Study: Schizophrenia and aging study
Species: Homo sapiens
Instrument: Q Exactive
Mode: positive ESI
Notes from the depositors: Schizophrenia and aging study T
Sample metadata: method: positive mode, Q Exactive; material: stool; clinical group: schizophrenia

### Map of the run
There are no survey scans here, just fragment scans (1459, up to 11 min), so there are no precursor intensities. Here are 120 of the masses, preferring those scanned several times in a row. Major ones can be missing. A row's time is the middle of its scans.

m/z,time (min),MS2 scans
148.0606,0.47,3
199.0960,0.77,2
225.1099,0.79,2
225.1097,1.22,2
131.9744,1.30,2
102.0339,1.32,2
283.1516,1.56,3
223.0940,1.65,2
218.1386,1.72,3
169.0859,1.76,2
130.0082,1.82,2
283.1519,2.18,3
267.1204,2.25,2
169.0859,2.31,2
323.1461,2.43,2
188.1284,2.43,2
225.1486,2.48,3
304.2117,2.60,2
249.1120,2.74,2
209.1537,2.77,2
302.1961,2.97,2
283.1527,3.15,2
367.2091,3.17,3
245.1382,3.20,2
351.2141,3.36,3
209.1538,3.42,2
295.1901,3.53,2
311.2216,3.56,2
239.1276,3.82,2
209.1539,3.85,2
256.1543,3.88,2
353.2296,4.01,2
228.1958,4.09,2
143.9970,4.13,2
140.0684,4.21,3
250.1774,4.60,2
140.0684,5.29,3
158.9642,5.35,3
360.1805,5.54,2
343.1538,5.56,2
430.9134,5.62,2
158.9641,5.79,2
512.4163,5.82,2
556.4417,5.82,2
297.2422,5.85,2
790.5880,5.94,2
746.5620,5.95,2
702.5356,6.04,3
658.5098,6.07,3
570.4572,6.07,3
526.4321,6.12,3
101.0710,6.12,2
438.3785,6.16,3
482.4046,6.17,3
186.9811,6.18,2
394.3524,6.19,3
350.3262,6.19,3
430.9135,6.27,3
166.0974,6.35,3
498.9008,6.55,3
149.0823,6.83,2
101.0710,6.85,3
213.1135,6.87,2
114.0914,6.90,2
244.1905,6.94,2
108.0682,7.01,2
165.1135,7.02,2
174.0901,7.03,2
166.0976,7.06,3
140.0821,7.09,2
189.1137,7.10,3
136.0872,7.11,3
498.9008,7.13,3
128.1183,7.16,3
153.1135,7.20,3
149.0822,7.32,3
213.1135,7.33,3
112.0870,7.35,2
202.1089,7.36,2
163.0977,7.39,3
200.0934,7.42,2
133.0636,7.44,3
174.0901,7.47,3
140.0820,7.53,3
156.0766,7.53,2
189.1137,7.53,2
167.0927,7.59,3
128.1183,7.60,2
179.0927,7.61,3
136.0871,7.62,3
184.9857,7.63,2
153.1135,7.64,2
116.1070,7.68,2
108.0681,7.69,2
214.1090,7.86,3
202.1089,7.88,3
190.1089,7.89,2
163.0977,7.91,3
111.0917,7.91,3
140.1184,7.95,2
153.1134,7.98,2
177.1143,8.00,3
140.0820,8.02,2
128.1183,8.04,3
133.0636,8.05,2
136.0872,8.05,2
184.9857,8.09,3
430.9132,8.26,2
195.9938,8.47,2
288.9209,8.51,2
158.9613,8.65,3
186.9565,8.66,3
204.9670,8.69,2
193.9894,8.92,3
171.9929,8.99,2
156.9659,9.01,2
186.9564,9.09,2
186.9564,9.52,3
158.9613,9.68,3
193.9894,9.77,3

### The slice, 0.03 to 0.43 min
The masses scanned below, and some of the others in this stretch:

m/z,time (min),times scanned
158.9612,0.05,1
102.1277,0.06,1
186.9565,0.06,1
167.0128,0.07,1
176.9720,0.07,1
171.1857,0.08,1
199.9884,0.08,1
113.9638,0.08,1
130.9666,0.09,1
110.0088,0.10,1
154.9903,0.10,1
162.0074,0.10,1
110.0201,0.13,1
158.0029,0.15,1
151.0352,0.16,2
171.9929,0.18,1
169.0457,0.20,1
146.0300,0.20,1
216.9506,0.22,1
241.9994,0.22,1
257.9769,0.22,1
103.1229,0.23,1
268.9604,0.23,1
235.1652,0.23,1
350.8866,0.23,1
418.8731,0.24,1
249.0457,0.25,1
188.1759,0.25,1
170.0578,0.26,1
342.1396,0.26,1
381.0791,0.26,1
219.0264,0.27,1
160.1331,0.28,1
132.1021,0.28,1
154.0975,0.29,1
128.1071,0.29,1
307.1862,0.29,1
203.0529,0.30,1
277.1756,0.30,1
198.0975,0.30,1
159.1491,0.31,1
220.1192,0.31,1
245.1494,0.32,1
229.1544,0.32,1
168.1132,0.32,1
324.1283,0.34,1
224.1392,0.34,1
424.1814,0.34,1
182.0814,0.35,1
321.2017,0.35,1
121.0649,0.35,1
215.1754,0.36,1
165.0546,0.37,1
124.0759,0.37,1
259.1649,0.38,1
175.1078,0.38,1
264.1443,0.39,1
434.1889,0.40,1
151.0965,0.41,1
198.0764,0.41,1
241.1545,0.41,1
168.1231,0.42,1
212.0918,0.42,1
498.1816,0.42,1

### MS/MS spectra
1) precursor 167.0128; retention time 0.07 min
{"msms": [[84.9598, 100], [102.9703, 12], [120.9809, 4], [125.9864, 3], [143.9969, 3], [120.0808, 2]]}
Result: Likely inorganic or metal-containing ion.

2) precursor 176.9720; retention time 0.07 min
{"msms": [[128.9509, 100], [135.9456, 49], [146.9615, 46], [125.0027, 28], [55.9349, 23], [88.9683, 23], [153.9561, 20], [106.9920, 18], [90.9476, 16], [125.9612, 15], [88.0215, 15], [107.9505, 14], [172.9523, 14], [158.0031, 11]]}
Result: Likely inorganic or metal-containing ion.

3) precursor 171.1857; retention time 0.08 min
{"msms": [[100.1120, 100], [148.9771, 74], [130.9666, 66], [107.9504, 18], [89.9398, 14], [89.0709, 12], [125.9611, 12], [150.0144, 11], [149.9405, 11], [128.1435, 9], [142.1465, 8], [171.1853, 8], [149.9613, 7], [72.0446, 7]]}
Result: The ion is C10H23N2+. A better scan would help confirm this. Some main peaks are unassigned, so the spectrum may be mixed.

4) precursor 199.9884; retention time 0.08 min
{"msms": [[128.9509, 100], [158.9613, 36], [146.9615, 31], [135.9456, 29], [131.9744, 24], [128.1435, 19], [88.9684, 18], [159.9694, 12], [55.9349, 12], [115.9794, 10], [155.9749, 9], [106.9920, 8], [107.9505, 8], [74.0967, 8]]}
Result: Likely inorganic or metal-containing ion.

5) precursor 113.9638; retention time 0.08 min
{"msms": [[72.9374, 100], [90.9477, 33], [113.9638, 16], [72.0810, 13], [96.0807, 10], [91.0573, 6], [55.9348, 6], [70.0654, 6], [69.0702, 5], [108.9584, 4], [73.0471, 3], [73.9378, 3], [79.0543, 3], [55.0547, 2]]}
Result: Likely iron adduct ion: FeC2H4NO+.

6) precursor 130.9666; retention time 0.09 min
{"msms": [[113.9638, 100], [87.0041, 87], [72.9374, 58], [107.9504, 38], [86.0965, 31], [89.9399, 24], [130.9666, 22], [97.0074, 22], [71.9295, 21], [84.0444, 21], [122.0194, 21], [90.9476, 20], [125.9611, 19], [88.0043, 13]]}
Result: Likely iron adduct ion: FeC2H5NO2+.

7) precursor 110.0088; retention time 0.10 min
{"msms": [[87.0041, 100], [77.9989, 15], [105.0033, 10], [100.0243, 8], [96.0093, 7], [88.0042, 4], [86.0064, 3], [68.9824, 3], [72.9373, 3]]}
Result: Likely magnesium adduct ion: MgC3H4NO2+.

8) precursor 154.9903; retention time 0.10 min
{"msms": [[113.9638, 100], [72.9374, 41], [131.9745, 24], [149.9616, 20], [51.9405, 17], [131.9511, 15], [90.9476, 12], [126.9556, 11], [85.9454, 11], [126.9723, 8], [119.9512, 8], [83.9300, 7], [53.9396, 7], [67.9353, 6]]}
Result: Likely inorganic or metal-containing ion.

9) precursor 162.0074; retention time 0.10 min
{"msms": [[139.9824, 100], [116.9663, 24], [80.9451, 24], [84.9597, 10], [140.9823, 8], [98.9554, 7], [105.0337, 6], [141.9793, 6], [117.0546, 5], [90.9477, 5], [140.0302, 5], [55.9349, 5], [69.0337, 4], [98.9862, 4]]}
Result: Likely inorganic or metal-containing ion.

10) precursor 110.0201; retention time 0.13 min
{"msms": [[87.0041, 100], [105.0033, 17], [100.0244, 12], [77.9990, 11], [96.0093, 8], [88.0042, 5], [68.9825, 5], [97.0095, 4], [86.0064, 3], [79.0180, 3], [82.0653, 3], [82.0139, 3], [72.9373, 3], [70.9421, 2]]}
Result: Likely inorganic or metal-containing ion.

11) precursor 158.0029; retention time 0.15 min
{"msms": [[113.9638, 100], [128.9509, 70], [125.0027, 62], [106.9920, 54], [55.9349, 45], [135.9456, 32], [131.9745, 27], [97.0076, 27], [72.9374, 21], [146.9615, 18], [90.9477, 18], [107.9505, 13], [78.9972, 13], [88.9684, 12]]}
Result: Likely inorganic or metal-containing ion. A better scan would help confirm this.

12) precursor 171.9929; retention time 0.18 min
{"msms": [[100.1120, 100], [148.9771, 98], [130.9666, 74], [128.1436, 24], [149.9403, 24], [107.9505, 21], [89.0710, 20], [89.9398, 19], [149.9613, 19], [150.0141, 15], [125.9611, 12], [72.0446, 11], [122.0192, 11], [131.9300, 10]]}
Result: Likely inorganic or metal-containing ion.

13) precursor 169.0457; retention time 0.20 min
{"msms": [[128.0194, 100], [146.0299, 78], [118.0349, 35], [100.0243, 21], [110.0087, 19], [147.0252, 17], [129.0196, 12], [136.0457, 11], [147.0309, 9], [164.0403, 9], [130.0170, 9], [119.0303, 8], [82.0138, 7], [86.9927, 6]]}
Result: Likely magnesium adduct ion: MgC5H9N2O3+. A better scan would help confirm this.

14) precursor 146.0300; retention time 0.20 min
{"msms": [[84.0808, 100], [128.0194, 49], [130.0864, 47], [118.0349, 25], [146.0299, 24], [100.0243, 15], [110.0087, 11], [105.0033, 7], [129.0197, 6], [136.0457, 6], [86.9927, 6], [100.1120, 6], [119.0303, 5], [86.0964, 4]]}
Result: Likely magnesium adduct ion: MgC3H8NO4+.

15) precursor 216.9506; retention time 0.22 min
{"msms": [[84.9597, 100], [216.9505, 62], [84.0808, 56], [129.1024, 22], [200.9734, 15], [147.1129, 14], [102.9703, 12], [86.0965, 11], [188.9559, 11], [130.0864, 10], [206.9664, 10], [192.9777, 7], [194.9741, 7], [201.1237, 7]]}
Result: Likely inorganic or metal-containing ion. A better scan would help confirm this.

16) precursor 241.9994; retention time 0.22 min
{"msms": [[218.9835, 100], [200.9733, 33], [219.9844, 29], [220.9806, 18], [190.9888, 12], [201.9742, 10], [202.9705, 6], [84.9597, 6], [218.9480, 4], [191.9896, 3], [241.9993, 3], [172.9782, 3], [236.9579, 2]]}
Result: Likely inorganic or metal-containing ion.

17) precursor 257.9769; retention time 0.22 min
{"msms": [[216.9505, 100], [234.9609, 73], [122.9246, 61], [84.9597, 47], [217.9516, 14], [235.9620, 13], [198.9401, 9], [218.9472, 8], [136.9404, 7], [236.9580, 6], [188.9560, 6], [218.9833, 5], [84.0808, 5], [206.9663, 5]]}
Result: Likely inorganic or metal-containing ion.

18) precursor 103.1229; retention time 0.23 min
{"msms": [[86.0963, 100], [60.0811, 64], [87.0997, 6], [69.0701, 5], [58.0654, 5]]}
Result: Tentatively Cadaverine, NCCCCCN (C5H14N2, [M+H]+). Likely class: Organonitrogen compounds.
Peak assignments: 58.0654 C3H8N+ (C2H7N lost); 60.0811 C3H10N+ (C2H5N lost); 86.0963 C5H12N+ (NH3 lost)
Ranked candidates for C5H14N2 [M+H]+: Cadaverine, NCCCCCN 68%; none of these 32%

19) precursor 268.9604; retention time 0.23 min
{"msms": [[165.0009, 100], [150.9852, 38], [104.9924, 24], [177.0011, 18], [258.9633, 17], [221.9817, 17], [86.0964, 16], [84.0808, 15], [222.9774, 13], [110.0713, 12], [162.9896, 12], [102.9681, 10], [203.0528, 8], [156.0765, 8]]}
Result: Best ion formula, uncertain: C9H6N2O2PS2+. A better scan would help confirm this.

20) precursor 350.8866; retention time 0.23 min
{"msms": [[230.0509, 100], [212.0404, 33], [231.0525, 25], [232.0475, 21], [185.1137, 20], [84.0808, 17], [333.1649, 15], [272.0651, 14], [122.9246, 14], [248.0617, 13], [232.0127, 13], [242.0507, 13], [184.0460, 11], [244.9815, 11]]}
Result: Fragments with one fitting formula: 84.0808 C5H10N+.

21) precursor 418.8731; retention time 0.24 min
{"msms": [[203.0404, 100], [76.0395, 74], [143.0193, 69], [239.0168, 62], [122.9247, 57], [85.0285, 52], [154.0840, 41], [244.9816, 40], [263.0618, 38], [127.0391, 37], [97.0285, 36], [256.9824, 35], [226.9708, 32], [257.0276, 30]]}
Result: Fragments with one fitting formula: 127.0391 C6H7O3+, 97.0285 C5H5O2+, 85.0285 C4H5O2+, 76.0395 C2H6NO2+.

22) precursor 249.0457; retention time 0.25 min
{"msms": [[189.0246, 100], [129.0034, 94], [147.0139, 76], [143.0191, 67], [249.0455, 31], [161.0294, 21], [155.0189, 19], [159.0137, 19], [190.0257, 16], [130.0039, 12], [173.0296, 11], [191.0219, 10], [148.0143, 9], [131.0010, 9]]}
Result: Mass differences fit C2H4O2 to 189.0246.

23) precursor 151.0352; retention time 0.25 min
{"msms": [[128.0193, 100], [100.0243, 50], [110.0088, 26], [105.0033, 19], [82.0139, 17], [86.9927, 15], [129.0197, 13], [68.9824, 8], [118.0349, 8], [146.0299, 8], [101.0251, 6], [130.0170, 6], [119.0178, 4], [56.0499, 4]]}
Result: Likely magnesium adduct ion: MgC5H7N2O2+.

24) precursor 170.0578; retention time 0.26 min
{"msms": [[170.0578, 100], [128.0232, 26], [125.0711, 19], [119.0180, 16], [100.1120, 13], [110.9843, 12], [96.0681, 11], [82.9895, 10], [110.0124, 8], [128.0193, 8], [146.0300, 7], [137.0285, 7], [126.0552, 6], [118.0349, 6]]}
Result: Best ion formula, uncertain: C6H13KNO2+. Another ion of the same compound would help confirm this.

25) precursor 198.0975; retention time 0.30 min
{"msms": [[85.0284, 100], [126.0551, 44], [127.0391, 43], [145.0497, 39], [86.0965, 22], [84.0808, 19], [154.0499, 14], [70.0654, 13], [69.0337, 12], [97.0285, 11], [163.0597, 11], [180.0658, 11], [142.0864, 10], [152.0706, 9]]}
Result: Best ion formula, uncertain: C6H16NO6+.
Peak assignments: 69.0337 C4H5O+; 70.0654 C4H8N+; 84.0808 C5H10N+; 85.0284 C4H5O2+; 86.0965 C5H12N+; 97.0285 C5H5O2+; 126.0551 C6H8NO2+; 127.0391 C6H7O3+; 145.0497 C6H9O4+ (2 H2O + NH3 lost); 163.0597 C6H11O5+ (H2O + NH3 lost)

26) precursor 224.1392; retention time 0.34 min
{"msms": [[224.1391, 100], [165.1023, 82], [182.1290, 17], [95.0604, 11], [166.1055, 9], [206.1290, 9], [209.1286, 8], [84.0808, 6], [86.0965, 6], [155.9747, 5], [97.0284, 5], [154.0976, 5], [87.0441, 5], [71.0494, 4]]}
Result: Best ion formula, uncertain: C11H18N3O2+.
Peak assignments: 71.0494 C4H7O+; 84.0808 C5H10N+; 86.0965 C5H12N+; 87.0441 C4H7O2+; 95.0604 C5H7N2+; 97.0284 C5H5O2+; 154.0976 C7H12N3O+ (C4H6O lost); 165.1023 C9H13N2O+ (C2H5NO lost); 182.1290 C9H16N3O+ (C2H2O lost); 206.1290 C11H16N3O+ (H2O lost); 224.1391 C11H18N3O2+ (precursor)

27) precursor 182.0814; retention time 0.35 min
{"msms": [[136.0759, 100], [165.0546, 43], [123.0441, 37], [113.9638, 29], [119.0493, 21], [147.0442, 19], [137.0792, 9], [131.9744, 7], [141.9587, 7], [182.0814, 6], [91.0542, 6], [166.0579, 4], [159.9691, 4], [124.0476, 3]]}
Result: Level 2: Tyrosine | C9H11NO3 | [M+H]+ | c1cc(O)ccc1CC(N)C(=O)O.
Peak assignments: 91.0542 C7H7+ (C2H5NO3 lost); 119.0493 C8H7O+ (CH5NO2 lost); 123.0441 C7H7O2+ (C2H5NO lost); 136.0759 C8H10NO+ (CH2O2 lost); 147.0442 C9H7O2+ (H2O + NH3 lost); 165.0546 C9H9O3+ (NH3 lost); 182.0814 C9H12NO3+ (precursor)

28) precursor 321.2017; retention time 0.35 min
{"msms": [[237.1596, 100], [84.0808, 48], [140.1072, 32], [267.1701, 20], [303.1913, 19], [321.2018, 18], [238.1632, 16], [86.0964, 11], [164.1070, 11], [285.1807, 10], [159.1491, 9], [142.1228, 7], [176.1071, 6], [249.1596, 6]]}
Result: Ion C14H29N2O6+, likely [M+H]+ of C14H28N2O6; structure open.
Peak assignments: 84.0808 C5H10N+; 86.0964 C5H12N+; 140.1072 C8H14NO+; 142.1228 C8H16NO+; 159.1491 C8H19N2O+; 164.1070 C10H14NO+; 176.1071 C11H14NO+; 237.1596 C13H21N2O2+; 249.1596 C14H21N2O2+; 267.1701 C14H23N2O3+ (3 H2O lost); 285.1807 C14H25N2O4+ (2 H2O lost); 303.1913 C14H27N2O5+ (H2O lost); 321.2018 C14H29N2O6+ (precursor)
Ranked candidates for C14H28N2O6 [M+H]+: CCC(=O)NCCCCCNCC(=O)C(O)C(O)C(O)CO (in silico) 20%; none of these 80%

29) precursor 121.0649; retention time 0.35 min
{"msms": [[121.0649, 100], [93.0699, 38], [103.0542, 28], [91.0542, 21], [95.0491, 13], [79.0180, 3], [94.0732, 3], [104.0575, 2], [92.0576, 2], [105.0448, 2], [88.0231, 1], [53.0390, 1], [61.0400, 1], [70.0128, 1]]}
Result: The ion is C8H9O+.
Peak assignments: 79.0180 C5H3O+ (C3H6 lost); 91.0542 C7H7+ (CH2O lost); 93.0699 C7H9+ (CO lost); 95.0491 C6H7O+ (C2H2 lost); 103.0542 C8H7+ (H2O lost); 121.0649 C8H9O+ (precursor)

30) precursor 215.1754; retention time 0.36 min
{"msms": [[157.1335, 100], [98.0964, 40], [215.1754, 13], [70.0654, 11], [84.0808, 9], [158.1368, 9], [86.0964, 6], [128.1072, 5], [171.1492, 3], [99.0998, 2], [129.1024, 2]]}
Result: Ion C11H23N2O2+, likely [M+H]+ of C11H22N2O2; structure open. Likely class: Carboxylic acids and derivatives.
Peak assignments: 70.0654 C4H8N+; 84.0808 C5H10N+; 86.0964 C5H12N+; 98.0964 C6H12N+; 128.1072 C7H14NO+ (C4H9NO lost); 157.1335 C8H17N2O+ (C3H6O lost); 215.1754 C11H23N2O2+ (precursor)

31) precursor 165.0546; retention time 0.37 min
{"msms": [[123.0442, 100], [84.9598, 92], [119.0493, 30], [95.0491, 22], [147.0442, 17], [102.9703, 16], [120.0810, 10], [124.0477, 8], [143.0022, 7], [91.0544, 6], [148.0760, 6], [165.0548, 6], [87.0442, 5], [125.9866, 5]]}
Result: Elutes with scan 27, and the two masses fit one molecule, C9H11NO3, as [M+H]+ there and [M+H-NH3]+ here. The ion is then C9H9O3+.
Peak assignments: 91.0544 C7H7+ (C2H2O3 lost); 95.0491 C6H7O+ (C3H2O2 lost); 119.0493 C8H7O+ (CH2O2 lost); 123.0442 C7H7O2+ (C2H2O lost); 147.0442 C9H7O2+ (H2O lost); 165.0548 C9H9O3+ (precursor)

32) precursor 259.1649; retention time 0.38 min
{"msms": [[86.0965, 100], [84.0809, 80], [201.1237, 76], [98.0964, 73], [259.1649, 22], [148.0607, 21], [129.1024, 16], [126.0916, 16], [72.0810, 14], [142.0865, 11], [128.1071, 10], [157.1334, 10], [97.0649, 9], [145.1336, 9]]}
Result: Ion C12H23N2O4+, likely [M+H]+ of C12H22N2O4; structure open.
Peak assignments: 72.0810 C4H10N+; 84.0809 C5H10N+; 86.0965 C5H12N+; 97.0649 C6H9O+; 98.0964 C6H12N+; 126.0916 C7H12NO+; 128.1071 C7H14NO+; 129.1024 C6H13N2O+; 142.0865 C7H12NO2+; 145.1336 C7H17N2O+; 148.0607 C5H10NO4+; 157.1334 C8H17N2O+; 201.1237 C9H17N2O3+ (C3H6O lost); 259.1649 C12H23N2O4+ (precursor)

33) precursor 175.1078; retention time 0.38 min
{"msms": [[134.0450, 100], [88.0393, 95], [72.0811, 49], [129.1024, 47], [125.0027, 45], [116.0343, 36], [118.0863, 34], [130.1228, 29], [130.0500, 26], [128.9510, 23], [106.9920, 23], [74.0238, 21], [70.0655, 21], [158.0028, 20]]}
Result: Ion C7H15N2O3+, likely [M+H]+ of C7H14N2O3; structure open.
Peak assignments: 70.0655 C4H8N+; 72.0811 C4H10N+; 74.0238 C2H4NO2+; 88.0393 C3H6NO2+ (C4H9NO lost); 116.0343 C4H6NO3+ (C3H9N lost); 118.0863 C5H12NO2+ (C2H3NO lost); 129.1024 C6H13N2O+ (CH2O2 lost); 130.0500 C5H8NO3+ (C2H7N lost)

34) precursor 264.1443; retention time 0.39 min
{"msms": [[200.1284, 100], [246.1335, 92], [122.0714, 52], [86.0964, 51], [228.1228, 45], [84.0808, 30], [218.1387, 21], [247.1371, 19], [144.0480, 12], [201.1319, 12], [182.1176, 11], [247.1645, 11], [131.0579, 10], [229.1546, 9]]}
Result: Ion C11H22NO6+, likely [M+H]+ of C11H21NO6; structure open.
Peak assignments: 84.0808 C5H10N+; 86.0964 C5H12N+; 182.1176 C10H16NO2+; 200.1284 C10H18NO3+ (CH2O2 + H2O lost); 218.1387 C10H20NO4+ (CH2O2 lost); 228.1228 C11H18NO4+ (2 H2O lost); 246.1335 C11H20NO5+ (H2O lost)
Ranked candidates for C11H21NO6 [M+H]+: CC(C)CC(NCC(=O)C(O)C(O)CO)C(=O)O 19%; CC(C)CC(NCC1(O)OCC(O)C1O)C(=O)O (in silico) 6%; none of these 75%

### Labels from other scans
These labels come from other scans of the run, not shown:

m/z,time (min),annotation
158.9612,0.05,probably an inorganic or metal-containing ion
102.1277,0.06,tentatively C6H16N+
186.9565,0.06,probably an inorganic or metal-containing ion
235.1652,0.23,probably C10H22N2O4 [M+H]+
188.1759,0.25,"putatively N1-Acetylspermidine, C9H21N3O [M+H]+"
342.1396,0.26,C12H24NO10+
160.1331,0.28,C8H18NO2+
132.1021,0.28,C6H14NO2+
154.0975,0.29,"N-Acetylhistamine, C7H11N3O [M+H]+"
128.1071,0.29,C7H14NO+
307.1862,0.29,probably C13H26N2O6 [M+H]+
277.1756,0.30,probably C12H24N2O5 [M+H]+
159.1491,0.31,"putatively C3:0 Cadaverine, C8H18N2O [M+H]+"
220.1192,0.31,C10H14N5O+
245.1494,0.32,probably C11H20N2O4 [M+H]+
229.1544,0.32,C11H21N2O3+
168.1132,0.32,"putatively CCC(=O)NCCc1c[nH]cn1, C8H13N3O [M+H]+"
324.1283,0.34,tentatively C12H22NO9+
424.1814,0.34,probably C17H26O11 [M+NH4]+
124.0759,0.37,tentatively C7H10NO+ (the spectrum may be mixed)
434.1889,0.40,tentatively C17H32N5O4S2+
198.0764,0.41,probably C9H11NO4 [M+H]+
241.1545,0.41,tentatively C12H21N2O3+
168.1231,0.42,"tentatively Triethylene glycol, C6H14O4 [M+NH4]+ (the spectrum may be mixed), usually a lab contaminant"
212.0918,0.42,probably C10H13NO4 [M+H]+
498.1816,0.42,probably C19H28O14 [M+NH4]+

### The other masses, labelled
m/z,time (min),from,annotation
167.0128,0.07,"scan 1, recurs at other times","probably an inorganic or metal-containing ion (perhaps background, or a peak's tail)"
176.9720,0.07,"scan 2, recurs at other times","probably an inorganic or metal-containing ion (perhaps background, or a peak's tail)"
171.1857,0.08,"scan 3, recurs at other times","probably C10H23N2+ (the spectrum may be mixed) (perhaps background, or a peak's tail)"
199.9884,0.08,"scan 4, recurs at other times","probably an inorganic or metal-containing ion (perhaps background, or a peak's tail)"
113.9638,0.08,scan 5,probably an iron adduct ion
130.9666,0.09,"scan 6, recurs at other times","probably an iron adduct ion (perhaps background, or a peak's tail)"
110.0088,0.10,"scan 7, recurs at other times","probably a magnesium adduct ion (perhaps background, or a peak's tail)"
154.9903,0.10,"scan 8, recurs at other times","probably an inorganic or metal-containing ion (perhaps background, or a peak's tail)"
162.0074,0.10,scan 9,probably an inorganic or metal-containing ion
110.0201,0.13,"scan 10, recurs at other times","probably an inorganic or metal-containing ion (perhaps background, or a peak's tail)"
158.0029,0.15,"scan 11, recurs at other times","probably an inorganic or metal-containing ion (perhaps background, or a peak's tail)"
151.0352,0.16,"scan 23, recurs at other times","probably a magnesium adduct ion (perhaps background, or a peak's tail)"
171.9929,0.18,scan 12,probably an inorganic or metal-containing ion
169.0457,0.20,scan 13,probably a magnesium adduct ion
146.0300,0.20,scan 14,probably a magnesium adduct ion
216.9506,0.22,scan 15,probably an inorganic or metal-containing ion
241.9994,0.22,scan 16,probably an inorganic or metal-containing ion
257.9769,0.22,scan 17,probably an inorganic or metal-containing ion
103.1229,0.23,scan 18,"tentatively Cadaverine, C5H14N2 [M+H]+"
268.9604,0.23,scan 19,tentatively C9H6N2O2PS2+
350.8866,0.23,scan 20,unknown
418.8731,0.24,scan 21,unknown
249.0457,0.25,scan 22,unknown
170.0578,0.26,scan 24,tentatively C6H13KNO2+
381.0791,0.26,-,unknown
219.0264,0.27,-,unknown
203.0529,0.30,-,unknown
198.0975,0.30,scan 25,tentatively C6H16NO6+
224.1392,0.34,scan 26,tentatively C11H18N3O2+
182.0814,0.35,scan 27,"putatively Tyrosine, C9H11NO3 [M+H]+"
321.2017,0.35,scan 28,probably C14H28N2O6 [M+H]+
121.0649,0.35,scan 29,C8H9O+
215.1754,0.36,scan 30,probably C11H22N2O2 [M+H]+
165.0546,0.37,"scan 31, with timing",probably [M+H-NH3]+ of the molecule that gives 182.0814 (putatively Tyrosine)
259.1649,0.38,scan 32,probably C12H22N2O4 [M+H]+
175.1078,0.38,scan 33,probably C7H14N2O3 [M+H]+
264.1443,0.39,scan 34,probably C11H21NO6 [M+H]+
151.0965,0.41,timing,"probably [M+H]+ of the molecule that gives 168.1231 (tentatively Triethylene glycol), usually a lab contaminant"

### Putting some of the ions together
- At 0.35 min, 2 masses probably come from one molecule, putatively Tyrosine (C9H11NO3): 182.0814 [M+H]+ and 165.0546 [M+H-NH3]+.
- At 0.42 min, 2 masses probably come from one molecule, tentatively Triethylene glycol (C6H14O4), usually a lab contaminant: 168.1231 [M+NH4]+ and 151.0965 [M+H]+.